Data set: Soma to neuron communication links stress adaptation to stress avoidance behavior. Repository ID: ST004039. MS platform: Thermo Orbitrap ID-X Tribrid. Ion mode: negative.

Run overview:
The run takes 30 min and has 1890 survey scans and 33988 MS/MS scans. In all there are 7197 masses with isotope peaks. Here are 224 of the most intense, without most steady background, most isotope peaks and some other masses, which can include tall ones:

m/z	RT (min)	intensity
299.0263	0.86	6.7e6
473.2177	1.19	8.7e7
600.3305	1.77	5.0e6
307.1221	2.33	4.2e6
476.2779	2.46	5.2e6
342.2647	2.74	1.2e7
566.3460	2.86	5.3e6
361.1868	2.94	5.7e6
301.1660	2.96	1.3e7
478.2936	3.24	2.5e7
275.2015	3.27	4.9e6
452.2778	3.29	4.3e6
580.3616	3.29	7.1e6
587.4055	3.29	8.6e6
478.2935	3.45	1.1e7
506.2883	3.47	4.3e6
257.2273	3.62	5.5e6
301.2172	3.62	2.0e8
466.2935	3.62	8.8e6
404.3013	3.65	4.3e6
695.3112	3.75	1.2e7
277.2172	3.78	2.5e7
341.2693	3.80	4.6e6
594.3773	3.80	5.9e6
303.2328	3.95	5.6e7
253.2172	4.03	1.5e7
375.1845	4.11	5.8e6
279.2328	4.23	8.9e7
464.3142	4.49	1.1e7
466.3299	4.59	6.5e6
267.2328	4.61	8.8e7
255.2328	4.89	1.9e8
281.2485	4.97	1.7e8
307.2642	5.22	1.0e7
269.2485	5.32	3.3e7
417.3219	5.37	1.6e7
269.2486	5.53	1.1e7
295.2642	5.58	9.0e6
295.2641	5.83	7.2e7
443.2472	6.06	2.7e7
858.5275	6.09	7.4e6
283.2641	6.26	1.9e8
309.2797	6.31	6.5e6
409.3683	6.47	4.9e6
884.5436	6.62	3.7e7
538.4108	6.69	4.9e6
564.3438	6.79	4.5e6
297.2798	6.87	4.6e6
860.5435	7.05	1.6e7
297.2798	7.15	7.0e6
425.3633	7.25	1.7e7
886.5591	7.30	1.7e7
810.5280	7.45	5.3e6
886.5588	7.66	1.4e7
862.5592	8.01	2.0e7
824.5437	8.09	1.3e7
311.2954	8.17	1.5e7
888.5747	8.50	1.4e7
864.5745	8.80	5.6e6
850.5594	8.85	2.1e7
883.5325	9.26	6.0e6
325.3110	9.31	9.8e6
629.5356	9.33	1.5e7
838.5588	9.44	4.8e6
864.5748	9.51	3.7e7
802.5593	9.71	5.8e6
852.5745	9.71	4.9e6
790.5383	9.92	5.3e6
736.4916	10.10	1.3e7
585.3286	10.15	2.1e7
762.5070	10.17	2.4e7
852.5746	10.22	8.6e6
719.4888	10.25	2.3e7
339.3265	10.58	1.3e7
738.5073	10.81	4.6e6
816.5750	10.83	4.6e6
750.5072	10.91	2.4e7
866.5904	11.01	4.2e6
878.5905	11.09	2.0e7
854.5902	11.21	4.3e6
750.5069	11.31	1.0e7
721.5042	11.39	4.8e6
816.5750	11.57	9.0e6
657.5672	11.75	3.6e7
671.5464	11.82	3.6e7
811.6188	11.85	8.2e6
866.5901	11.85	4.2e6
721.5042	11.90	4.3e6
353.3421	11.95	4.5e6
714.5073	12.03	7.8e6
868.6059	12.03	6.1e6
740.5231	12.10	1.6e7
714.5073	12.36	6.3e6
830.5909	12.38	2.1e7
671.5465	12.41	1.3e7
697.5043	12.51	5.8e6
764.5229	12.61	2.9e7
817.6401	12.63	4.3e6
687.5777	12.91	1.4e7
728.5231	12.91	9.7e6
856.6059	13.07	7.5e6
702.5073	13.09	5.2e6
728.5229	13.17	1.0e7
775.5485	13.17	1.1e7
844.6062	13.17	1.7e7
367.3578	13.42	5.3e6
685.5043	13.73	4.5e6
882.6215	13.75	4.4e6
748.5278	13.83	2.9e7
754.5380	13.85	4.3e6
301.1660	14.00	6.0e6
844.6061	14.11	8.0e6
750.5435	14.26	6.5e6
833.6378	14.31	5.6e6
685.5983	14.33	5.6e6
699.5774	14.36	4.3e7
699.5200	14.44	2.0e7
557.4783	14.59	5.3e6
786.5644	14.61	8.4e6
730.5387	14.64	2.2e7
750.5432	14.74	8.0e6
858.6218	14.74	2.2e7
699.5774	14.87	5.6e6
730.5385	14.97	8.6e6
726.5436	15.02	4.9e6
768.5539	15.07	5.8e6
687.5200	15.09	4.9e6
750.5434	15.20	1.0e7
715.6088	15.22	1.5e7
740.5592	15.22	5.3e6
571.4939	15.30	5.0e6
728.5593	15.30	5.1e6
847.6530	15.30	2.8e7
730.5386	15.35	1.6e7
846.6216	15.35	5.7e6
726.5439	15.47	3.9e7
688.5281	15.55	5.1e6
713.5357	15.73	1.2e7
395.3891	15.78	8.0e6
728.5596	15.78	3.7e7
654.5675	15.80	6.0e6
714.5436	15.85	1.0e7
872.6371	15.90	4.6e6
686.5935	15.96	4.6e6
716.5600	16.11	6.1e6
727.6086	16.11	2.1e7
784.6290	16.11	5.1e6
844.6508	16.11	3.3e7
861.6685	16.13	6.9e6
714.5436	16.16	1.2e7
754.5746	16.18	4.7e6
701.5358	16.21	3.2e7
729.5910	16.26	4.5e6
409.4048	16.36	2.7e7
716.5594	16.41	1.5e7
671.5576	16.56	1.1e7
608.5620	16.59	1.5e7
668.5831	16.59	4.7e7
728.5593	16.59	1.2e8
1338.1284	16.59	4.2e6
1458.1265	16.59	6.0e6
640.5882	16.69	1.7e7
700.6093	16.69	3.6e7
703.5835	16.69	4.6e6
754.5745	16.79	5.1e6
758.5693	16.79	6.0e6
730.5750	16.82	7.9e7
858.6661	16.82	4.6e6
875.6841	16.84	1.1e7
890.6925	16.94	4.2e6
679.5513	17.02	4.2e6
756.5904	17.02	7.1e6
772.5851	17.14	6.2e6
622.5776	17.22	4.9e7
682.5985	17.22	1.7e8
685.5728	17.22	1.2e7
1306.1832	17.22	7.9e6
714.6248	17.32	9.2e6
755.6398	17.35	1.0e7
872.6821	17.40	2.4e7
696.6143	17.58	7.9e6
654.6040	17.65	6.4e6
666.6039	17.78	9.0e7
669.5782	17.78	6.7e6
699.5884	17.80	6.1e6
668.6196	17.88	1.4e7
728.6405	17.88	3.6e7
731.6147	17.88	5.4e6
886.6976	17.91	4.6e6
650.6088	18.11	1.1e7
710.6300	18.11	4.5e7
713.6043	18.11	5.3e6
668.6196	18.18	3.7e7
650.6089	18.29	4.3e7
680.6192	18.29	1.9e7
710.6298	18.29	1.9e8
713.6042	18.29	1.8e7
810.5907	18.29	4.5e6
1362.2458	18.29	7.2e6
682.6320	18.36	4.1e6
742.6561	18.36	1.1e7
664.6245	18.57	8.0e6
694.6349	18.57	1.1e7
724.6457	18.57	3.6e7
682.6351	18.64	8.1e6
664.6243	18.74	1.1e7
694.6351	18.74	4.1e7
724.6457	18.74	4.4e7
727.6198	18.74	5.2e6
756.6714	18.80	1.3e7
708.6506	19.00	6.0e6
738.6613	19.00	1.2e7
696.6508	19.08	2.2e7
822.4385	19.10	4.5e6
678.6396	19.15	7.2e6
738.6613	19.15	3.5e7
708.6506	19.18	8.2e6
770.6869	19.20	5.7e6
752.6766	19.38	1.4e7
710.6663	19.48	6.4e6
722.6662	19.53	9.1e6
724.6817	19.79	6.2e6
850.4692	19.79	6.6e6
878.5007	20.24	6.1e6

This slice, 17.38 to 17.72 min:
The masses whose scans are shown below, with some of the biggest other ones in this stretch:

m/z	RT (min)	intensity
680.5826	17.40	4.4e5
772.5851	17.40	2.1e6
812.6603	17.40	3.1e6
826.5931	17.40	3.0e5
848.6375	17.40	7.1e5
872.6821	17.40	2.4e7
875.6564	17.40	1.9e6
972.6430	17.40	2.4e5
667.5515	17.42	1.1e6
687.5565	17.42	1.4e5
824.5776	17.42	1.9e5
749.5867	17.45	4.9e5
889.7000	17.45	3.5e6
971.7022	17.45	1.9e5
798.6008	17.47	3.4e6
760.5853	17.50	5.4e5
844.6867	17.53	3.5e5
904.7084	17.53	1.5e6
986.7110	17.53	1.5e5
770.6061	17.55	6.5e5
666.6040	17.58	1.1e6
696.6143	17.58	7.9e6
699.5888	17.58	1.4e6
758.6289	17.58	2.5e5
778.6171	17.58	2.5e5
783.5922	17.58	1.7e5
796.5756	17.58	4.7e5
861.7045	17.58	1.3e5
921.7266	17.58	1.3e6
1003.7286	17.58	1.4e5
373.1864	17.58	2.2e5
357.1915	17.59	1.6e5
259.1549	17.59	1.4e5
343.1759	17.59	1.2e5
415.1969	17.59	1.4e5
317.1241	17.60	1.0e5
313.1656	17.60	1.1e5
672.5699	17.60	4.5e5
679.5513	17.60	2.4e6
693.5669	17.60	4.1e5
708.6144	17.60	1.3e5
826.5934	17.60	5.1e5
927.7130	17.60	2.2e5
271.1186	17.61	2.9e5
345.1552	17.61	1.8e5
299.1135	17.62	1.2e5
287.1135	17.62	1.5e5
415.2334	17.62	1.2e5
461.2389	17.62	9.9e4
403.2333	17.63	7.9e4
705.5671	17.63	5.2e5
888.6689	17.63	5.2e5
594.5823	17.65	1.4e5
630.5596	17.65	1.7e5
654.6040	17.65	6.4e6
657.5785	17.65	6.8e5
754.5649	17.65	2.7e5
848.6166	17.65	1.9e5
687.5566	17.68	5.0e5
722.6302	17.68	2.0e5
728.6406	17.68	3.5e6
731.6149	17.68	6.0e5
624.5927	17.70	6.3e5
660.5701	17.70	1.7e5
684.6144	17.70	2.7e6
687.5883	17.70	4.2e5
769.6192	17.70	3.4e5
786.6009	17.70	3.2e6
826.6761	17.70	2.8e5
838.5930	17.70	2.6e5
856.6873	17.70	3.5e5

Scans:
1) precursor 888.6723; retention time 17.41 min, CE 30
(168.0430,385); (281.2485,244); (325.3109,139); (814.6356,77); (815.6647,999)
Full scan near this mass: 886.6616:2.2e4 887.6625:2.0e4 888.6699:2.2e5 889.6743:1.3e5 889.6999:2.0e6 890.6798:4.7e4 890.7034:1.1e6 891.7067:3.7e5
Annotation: Level 3: PC 18:1_21:0 | C47H92NO8P | [M+CH3COO]-. Chain lengths come from the fragments; sn-positions and double-bond positions are open.
Peak formulas, by exact mass:
168.0430 C4H11NO4P-
281.2485 C18H33O2-
325.3109 C21H41O2-

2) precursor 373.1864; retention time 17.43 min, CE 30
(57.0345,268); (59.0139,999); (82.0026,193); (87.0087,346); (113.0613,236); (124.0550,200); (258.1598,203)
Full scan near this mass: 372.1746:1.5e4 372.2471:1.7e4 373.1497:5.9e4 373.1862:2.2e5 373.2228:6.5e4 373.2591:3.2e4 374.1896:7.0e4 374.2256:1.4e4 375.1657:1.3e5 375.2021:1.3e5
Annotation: The ion is C18H29O8-. Confidence 0.98.
Peak formulas, by exact mass:
57.0345 C3H5O-
59.0139 C2H3O2-
87.0087 C3H3O3-
113.0613 C6H9O2-

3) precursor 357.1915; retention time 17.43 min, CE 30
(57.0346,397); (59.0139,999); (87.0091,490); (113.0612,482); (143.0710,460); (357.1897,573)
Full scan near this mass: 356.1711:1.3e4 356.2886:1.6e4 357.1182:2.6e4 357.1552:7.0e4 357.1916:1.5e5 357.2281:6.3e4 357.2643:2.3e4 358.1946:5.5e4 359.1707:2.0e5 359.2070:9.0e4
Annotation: The ion is C18H29O7-. Confidence 0.99.
Peak formulas, by exact mass:
57.0346 C3H5O-
59.0139 C2H3O2-
87.0091 C3H3O3-
113.0612 C6H9O2-
143.0710 C7H11O3-
357.1897 C18H29O7- precursor

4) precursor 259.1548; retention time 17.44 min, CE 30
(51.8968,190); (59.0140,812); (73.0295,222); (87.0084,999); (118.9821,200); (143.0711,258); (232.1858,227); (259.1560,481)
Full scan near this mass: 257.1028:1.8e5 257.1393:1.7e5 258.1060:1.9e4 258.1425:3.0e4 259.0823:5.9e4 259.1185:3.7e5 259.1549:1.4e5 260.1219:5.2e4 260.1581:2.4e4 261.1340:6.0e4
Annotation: The ion is C13H23O5-. Confidence 1.00.
Peak formulas, by exact mass:
59.0140 C2H3O2-
73.0295 C3H5O2-
87.0084 C3H3O3-
143.0711 C7H11O3-
259.1560 C13H23O5- precursor

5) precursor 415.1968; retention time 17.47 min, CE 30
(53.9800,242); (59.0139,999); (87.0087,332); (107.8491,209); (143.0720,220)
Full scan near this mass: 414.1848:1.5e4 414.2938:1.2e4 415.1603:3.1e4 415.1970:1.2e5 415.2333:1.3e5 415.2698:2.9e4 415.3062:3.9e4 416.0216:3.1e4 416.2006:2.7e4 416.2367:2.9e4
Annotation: The ion is C20H31O9-. Confidence 0.95.
Peak formulas, by exact mass:
59.0139 C2H3O2-
87.0087 C3H3O3-
143.0720 C7H11O3-

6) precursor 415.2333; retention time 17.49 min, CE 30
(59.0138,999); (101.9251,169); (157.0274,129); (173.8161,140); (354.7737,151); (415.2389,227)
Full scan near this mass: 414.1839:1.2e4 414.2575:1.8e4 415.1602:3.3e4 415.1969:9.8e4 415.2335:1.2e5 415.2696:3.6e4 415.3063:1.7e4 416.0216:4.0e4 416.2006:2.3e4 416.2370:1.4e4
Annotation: Ion formula probably C21H35O8-. Confidence 0.81. The spectrum may be mixed.
Peak formulas, by exact mass:
59.0138 C2H3O2-

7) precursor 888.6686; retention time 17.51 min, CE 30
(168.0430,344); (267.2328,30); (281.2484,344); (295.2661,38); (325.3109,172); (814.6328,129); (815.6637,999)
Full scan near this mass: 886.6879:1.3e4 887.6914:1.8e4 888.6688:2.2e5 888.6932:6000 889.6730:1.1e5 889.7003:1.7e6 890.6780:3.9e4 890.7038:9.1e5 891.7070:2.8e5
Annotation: The fragments point to phosphatidylcholine: PC 18:1_21:0, C47H92NO8P, [M+CH3COO]-.
Peak formulas, by exact mass:
168.0430 C4H11NO4P-
281.2484 C18H33O2-
325.3109 C21H41O2-
814.6328 C46H89NO8P-

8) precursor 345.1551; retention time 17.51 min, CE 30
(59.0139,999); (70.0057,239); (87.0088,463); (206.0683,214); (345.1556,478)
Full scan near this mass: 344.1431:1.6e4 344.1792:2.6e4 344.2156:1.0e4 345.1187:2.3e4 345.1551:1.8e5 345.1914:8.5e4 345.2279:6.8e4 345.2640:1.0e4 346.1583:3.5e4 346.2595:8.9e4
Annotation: Ion formula probably C16H25O8-. Confidence 0.90. The spectrum may be mixed.
Peak formulas, by exact mass:
59.0139 C2H3O2-
87.0088 C3H3O3-
345.1556 C16H25O8- precursor

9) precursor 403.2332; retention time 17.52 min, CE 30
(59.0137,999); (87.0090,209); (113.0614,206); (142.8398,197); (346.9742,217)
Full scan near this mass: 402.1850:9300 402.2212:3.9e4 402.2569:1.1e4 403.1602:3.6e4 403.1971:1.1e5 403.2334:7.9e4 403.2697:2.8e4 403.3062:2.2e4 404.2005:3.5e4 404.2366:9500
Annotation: The ion is C20H35O8-. Confidence 0.92.
Peak formulas, by exact mass:
59.0137 C2H3O2-
87.0090 C3H3O3-
113.0614 C6H9O2-

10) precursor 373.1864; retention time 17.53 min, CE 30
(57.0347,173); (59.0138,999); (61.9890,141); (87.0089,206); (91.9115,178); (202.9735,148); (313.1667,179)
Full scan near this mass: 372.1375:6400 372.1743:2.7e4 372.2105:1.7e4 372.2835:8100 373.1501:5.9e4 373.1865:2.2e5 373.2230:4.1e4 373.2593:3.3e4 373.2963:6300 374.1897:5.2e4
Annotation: The ion is C18H29O8-. Confidence 0.98.
Peak formulas, by exact mass:
57.0347 C3H5O-
59.0138 C2H3O2-
87.0089 C3H3O3-

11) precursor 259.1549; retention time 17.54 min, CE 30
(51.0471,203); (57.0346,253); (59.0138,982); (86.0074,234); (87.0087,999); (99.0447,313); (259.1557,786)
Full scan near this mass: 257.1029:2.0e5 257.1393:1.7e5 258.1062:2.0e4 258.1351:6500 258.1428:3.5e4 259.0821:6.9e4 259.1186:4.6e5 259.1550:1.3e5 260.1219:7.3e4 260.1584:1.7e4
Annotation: The ion is C13H23O5-. Confidence 1.00.
Peak formulas, by exact mass:
57.0346 C3H5O-
59.0138 C2H3O2-
87.0087 C3H3O3-
99.0447 C5H7O2-
259.1557 C13H23O5- precursor

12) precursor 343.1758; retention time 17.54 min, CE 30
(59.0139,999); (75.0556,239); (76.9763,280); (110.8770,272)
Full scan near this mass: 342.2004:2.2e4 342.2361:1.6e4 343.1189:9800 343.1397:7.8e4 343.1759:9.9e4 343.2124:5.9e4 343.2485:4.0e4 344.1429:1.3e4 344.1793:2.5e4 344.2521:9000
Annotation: The ion is C17H27O7-. Confidence 0.90.
Peak formulas, by exact mass:
59.0139 C2H3O2-

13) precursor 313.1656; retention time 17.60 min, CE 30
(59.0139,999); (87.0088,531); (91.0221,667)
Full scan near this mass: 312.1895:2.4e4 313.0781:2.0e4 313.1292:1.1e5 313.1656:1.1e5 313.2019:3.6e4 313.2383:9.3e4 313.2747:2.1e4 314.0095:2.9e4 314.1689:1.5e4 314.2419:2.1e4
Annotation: Ion formula probably C16H25O6-. This scan alone may not settle the call. Confidence 0.85. The spectrum may be mixed.
Peak formulas, by exact mass:
59.0139 C2H3O2-
87.0088 C3H3O3-

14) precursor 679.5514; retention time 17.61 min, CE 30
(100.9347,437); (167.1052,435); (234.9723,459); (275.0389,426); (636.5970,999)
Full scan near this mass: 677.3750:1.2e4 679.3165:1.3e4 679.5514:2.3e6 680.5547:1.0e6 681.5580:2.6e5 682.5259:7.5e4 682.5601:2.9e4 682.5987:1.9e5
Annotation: Likely inorganic or metal-containing ion. Confidence 0.65.

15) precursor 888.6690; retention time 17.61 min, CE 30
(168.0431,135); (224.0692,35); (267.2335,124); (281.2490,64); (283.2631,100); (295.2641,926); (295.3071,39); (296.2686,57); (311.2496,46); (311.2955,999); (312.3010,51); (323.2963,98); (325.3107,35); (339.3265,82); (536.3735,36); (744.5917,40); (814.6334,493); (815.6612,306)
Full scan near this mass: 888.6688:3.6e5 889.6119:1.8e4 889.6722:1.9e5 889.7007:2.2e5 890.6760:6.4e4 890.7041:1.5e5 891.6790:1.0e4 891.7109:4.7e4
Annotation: Lipid: PC 19:1_20:0 (C47H92NO8P, [M+CH3COO]-).
Peak formulas, by exact mass:
168.0431 C4H11NO4P-
267.2335 C17H31O2-
281.2490 C18H33O2-
295.2641 C19H35O2-
311.2955 C20H39O2-
323.2963 C21H39O2-
339.3265 C22H43O2-
814.6334 C46H89NO8P-

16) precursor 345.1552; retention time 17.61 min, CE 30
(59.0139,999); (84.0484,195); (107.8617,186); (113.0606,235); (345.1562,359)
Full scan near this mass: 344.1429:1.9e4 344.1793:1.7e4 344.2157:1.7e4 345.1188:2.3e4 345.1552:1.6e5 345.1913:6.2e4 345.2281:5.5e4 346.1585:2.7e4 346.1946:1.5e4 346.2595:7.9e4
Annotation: The ion is C16H25O8-. Confidence 0.91.
Peak formulas, by exact mass:
59.0139 C2H3O2-
113.0606 C6H9O2-
345.1562 C16H25O8- precursor

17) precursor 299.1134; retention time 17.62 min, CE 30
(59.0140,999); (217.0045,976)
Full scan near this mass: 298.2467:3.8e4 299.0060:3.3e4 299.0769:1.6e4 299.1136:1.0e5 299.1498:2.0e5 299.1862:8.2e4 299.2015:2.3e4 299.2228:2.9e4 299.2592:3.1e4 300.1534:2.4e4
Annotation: Ion formula probably C14H19O7-. This scan alone may not settle the call. Confidence 0.88. The spectrum may be mixed.
Peak formulas, by exact mass:
59.0140 C2H3O2-

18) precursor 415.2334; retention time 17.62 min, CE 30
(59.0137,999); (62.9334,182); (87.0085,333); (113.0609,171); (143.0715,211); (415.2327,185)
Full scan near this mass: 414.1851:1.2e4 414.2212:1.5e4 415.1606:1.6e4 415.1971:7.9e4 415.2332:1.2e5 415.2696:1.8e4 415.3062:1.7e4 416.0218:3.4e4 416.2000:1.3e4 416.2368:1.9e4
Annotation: The ion is C21H35O8-. Confidence 0.98.
Peak formulas, by exact mass:
59.0137 C2H3O2-
87.0085 C3H3O3-
113.0609 C6H9O2-
143.0715 C7H11O3-
415.2327 C21H35O8- precursor

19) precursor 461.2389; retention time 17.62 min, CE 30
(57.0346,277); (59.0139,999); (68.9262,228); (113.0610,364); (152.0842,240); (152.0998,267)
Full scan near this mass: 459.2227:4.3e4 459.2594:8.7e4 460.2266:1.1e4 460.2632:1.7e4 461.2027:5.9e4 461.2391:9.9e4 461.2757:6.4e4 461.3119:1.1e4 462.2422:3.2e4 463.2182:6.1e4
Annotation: Ion formula probably C22H37O10-. This scan alone may not settle the call. Confidence 0.88. The spectrum may be mixed.
Peak formulas, by exact mass:
57.0346 C3H5O-
59.0139 C2H3O2-
113.0610 C6H9O2-
152.0842 C9H12O2-•

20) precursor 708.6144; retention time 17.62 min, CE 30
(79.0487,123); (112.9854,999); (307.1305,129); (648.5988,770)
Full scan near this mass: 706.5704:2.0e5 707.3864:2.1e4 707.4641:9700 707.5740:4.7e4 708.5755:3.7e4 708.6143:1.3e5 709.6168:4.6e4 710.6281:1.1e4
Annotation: Ion formula probably C43H82NO6-. This scan alone may not settle the call. Much of the strong signal is not assigned to this ion.

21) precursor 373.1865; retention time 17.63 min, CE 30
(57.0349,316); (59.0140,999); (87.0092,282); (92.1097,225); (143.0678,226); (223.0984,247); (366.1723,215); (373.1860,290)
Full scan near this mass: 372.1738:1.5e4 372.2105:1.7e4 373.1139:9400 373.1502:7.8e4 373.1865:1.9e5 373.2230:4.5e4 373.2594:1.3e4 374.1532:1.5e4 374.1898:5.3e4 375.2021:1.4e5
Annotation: The ion is C18H29O8-. Confidence 0.98.
Peak formulas, by exact mass:
57.0349 C3H5O-
59.0140 C2H3O2-
87.0092 C3H3O3-
223.0984 C12H15O4-
373.1860 C18H29O8- precursor

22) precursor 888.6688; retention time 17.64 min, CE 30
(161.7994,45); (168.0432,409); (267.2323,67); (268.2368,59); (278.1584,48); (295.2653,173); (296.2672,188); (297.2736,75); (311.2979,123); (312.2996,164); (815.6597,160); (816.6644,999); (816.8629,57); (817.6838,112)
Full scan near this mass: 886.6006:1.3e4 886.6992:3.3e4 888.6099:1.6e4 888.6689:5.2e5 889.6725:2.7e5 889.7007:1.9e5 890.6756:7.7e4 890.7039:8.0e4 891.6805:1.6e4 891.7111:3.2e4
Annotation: The ion is C49H95NO10P-.

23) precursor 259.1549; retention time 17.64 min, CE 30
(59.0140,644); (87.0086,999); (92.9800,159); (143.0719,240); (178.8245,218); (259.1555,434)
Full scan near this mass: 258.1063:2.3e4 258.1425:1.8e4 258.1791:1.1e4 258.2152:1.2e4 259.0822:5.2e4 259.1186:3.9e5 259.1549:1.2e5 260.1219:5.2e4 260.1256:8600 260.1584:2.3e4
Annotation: Ion C13H23O5-, likely [M-H]- of C13H24O5; structure open. Confidence 0.73. The spectrum may be mixed.
Peak formulas, by exact mass:
59.0140 C2H3O2-
87.0086 C3H3O3-
143.0719 C7H11O3-
259.1555 C13H23O5- precursor

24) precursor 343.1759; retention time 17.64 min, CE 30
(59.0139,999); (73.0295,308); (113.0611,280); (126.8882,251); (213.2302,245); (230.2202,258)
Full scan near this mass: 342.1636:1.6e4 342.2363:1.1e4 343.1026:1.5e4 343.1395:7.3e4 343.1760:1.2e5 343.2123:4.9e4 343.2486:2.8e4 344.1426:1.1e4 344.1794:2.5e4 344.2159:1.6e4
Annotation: The ion is C17H27O7-. Confidence 0.99.
Peak formulas, by exact mass:
59.0139 C2H3O2-
73.0295 C3H5O2-
113.0611 C6H9O2-

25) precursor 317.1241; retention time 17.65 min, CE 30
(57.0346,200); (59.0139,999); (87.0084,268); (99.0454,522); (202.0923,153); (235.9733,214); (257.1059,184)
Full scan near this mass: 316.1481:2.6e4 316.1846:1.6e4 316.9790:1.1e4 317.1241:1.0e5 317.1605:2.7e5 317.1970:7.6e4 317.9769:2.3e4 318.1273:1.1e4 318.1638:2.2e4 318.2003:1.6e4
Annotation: Ion formula probably C14H21O8-. Confidence 0.57. The spectrum may be mixed.
Peak formulas, by exact mass:
57.0346 C3H5O-
59.0139 C2H3O2-
87.0084 C3H3O3-
99.0454 C5H7O2-

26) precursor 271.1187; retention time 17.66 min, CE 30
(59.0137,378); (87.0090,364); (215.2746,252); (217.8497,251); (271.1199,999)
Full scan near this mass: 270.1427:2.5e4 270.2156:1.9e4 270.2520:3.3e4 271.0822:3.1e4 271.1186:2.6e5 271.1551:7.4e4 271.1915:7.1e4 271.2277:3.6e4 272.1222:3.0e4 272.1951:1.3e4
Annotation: Ion formula probably C13H19O6-. Confidence 0.71.
Peak formulas, by exact mass:
59.0137 C2H3O2-
87.0090 C3H3O3-
271.1199 C13H19O6- precursor

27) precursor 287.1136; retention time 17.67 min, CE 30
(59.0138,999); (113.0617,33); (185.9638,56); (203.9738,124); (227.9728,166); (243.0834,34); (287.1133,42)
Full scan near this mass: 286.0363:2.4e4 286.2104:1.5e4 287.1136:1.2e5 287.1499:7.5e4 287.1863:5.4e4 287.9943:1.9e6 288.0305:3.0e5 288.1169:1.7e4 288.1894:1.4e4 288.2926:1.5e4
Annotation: Ranked ion formulas (unconfirmed): C10H20FO8-, score 0.72; C13H19O7-, score 0.28. The spectrum may be mixed.

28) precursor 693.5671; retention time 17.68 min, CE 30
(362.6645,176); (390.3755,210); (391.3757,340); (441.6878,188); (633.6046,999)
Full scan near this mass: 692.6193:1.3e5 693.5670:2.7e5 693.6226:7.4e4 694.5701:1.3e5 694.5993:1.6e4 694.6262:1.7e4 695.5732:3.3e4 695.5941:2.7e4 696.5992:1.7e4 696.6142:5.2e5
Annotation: Likely inorganic or metal-containing ion. Confidence 0.65.

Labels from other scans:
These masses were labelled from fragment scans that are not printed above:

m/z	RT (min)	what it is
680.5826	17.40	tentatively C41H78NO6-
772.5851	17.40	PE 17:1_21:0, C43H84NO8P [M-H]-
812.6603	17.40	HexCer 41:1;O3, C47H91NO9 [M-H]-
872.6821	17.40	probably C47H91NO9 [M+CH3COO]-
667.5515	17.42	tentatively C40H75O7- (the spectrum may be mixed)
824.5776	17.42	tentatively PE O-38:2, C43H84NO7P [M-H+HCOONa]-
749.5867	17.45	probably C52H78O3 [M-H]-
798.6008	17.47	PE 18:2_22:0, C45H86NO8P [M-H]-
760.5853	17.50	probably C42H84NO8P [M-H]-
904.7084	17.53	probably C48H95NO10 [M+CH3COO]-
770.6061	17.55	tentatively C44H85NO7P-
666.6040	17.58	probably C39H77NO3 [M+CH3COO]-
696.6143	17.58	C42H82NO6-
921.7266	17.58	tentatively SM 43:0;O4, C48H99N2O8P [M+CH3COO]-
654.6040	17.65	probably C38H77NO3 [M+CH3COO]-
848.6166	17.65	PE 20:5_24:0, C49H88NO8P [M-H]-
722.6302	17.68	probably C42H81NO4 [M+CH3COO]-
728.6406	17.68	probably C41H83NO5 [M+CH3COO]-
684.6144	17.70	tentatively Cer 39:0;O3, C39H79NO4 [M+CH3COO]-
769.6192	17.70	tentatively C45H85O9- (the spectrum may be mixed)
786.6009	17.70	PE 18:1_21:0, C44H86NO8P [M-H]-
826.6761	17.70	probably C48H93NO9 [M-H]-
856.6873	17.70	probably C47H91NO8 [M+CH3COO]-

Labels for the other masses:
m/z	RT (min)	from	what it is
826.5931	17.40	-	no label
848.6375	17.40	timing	probably [M+Cl]- of the molecule that gives 812.6603 (HexCer 41:1;O3)
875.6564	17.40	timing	probably [M+NO3]- of the molecule that gives 812.6603 (HexCer 41:1;O3)
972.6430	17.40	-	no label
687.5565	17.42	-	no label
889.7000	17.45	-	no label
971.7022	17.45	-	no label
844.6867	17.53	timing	probably [M-H]- of the molecule that gives 904.7084 (C48H95NO10)
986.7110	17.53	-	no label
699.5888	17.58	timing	probably [M+NO3]- of the molecule that gives 696.6143 (C40H79NO4)
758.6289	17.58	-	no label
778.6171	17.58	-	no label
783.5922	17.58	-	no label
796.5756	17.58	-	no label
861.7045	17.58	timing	probably [M-H]- of the molecule that gives 921.7266 (tentatively SM 43:0;O4)
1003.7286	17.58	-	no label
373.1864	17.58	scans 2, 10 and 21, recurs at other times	C18H29O8- (perhaps background, or a peak's tail)
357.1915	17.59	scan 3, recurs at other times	C18H29O7- (perhaps background, or a peak's tail)
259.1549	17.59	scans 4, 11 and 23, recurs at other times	probably C13H24O5 [M-H]- (the spectrum may be mixed) (perhaps background, or a peak's tail)
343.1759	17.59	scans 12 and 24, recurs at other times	C17H27O7- (perhaps background, or a peak's tail)
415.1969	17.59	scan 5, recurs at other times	C20H31O9- (perhaps background, or a peak's tail)
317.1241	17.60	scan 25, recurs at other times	tentatively C14H21O8- (the spectrum may be mixed) (perhaps background, or a peak's tail)
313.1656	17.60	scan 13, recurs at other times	tentatively C16H25O6- (the spectrum may be mixed) (perhaps background, or a peak's tail)
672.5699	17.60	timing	probably [M+Cl]- of the molecule that gives 696.6143 (C40H79NO4)
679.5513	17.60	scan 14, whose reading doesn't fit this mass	no label
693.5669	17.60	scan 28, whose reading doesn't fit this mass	no label
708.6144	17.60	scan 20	tentatively C43H82NO6- (the spectrum may be mixed)
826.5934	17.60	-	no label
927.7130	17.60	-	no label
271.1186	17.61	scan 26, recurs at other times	tentatively C13H19O6- (perhaps background, or a peak's tail)
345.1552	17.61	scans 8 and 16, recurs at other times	tentatively C16H25O8- (the spectrum may be mixed) (perhaps background, or a peak's tail)
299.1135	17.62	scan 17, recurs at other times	tentatively C14H19O7- (the spectrum may be mixed) (perhaps background, or a peak's tail)
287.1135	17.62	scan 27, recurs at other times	no label (perhaps background, or a peak's tail)
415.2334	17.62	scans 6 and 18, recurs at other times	tentatively C21H35O8- (the spectrum may be mixed) (perhaps background, or a peak's tail)
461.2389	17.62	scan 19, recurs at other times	tentatively C22H37O10- (the spectrum may be mixed) (perhaps background, or a peak's tail)
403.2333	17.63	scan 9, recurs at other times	C20H35O8- (perhaps background, or a peak's tail)
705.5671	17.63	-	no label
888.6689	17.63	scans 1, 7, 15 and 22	PC 18:1_21:0, C47H92NO8P [M+CH3COO]-
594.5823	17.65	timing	probably [M-H]- of the molecule that gives 654.6040 (C38H77NO3)
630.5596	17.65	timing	probably [M+Cl]- of the molecule that gives 654.6040 (C38H77NO3)
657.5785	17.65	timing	probably [M+NO3]- of the molecule that gives 654.6040 (C38H77NO3)
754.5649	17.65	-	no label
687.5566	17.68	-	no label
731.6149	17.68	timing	probably [M+NO3]- of the molecule that gives 728.6406 (C41H83NO5)
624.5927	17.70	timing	probably [M-H]- of the molecule that gives 684.6144 (tentatively Cer 39:0;O3)
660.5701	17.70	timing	probably [M+Cl]- of the molecule that gives 684.6144 (tentatively Cer 39:0;O3)
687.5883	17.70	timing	probably [M+NO3]- of the molecule that gives 684.6144 (tentatively Cer 39:0;O3)
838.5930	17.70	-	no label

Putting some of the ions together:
- At 17.40 min, 3 masses probably come from one molecule, HexCer 41:1;O3 (C47H91NO9): 812.6603 [M-H]-, 848.6375 [M+Cl]- and 875.6564 [M+NO3]-.
- At 17.53 min, 2 masses probably come from one molecule, C48H95NO10: 904.7084 [M+CH3COO]- and 844.6867 [M-H]-.
- At 17.58 min, 2 masses probably come from one molecule, tentatively SM 43:0;O4 (C48H99N2O8P): 921.7266 [M+CH3COO]- and 861.7045 [M-H]-.
- At 17.58 min, 3 masses probably come from one molecule, C40H79NO4: 696.6143 [M+CH3COO]-, 672.5699 [M+Cl]- and 699.5888 [M+NO3]-.
- At 17.65 min, 4 masses probably come from one molecule, C38H77NO3: 654.6040 [M+CH3COO]-, 594.5823 [M-H]-, 630.5596 [M+Cl]- and 657.5785 [M+NO3]-.
- At 17.68 min, 2 masses probably come from one molecule, C41H83NO5: 728.6406 [M+CH3COO]- and 731.6149 [M+NO3]-.
- At 17.70 min, 4 masses probably come from one molecule, tentatively Cer 39:0;O3 (C39H79NO4): 684.6144 [M+CH3COO]-, 624.5927 [M-H]-, 660.5701 [M+Cl]- and 687.5883 [M+NO3]-.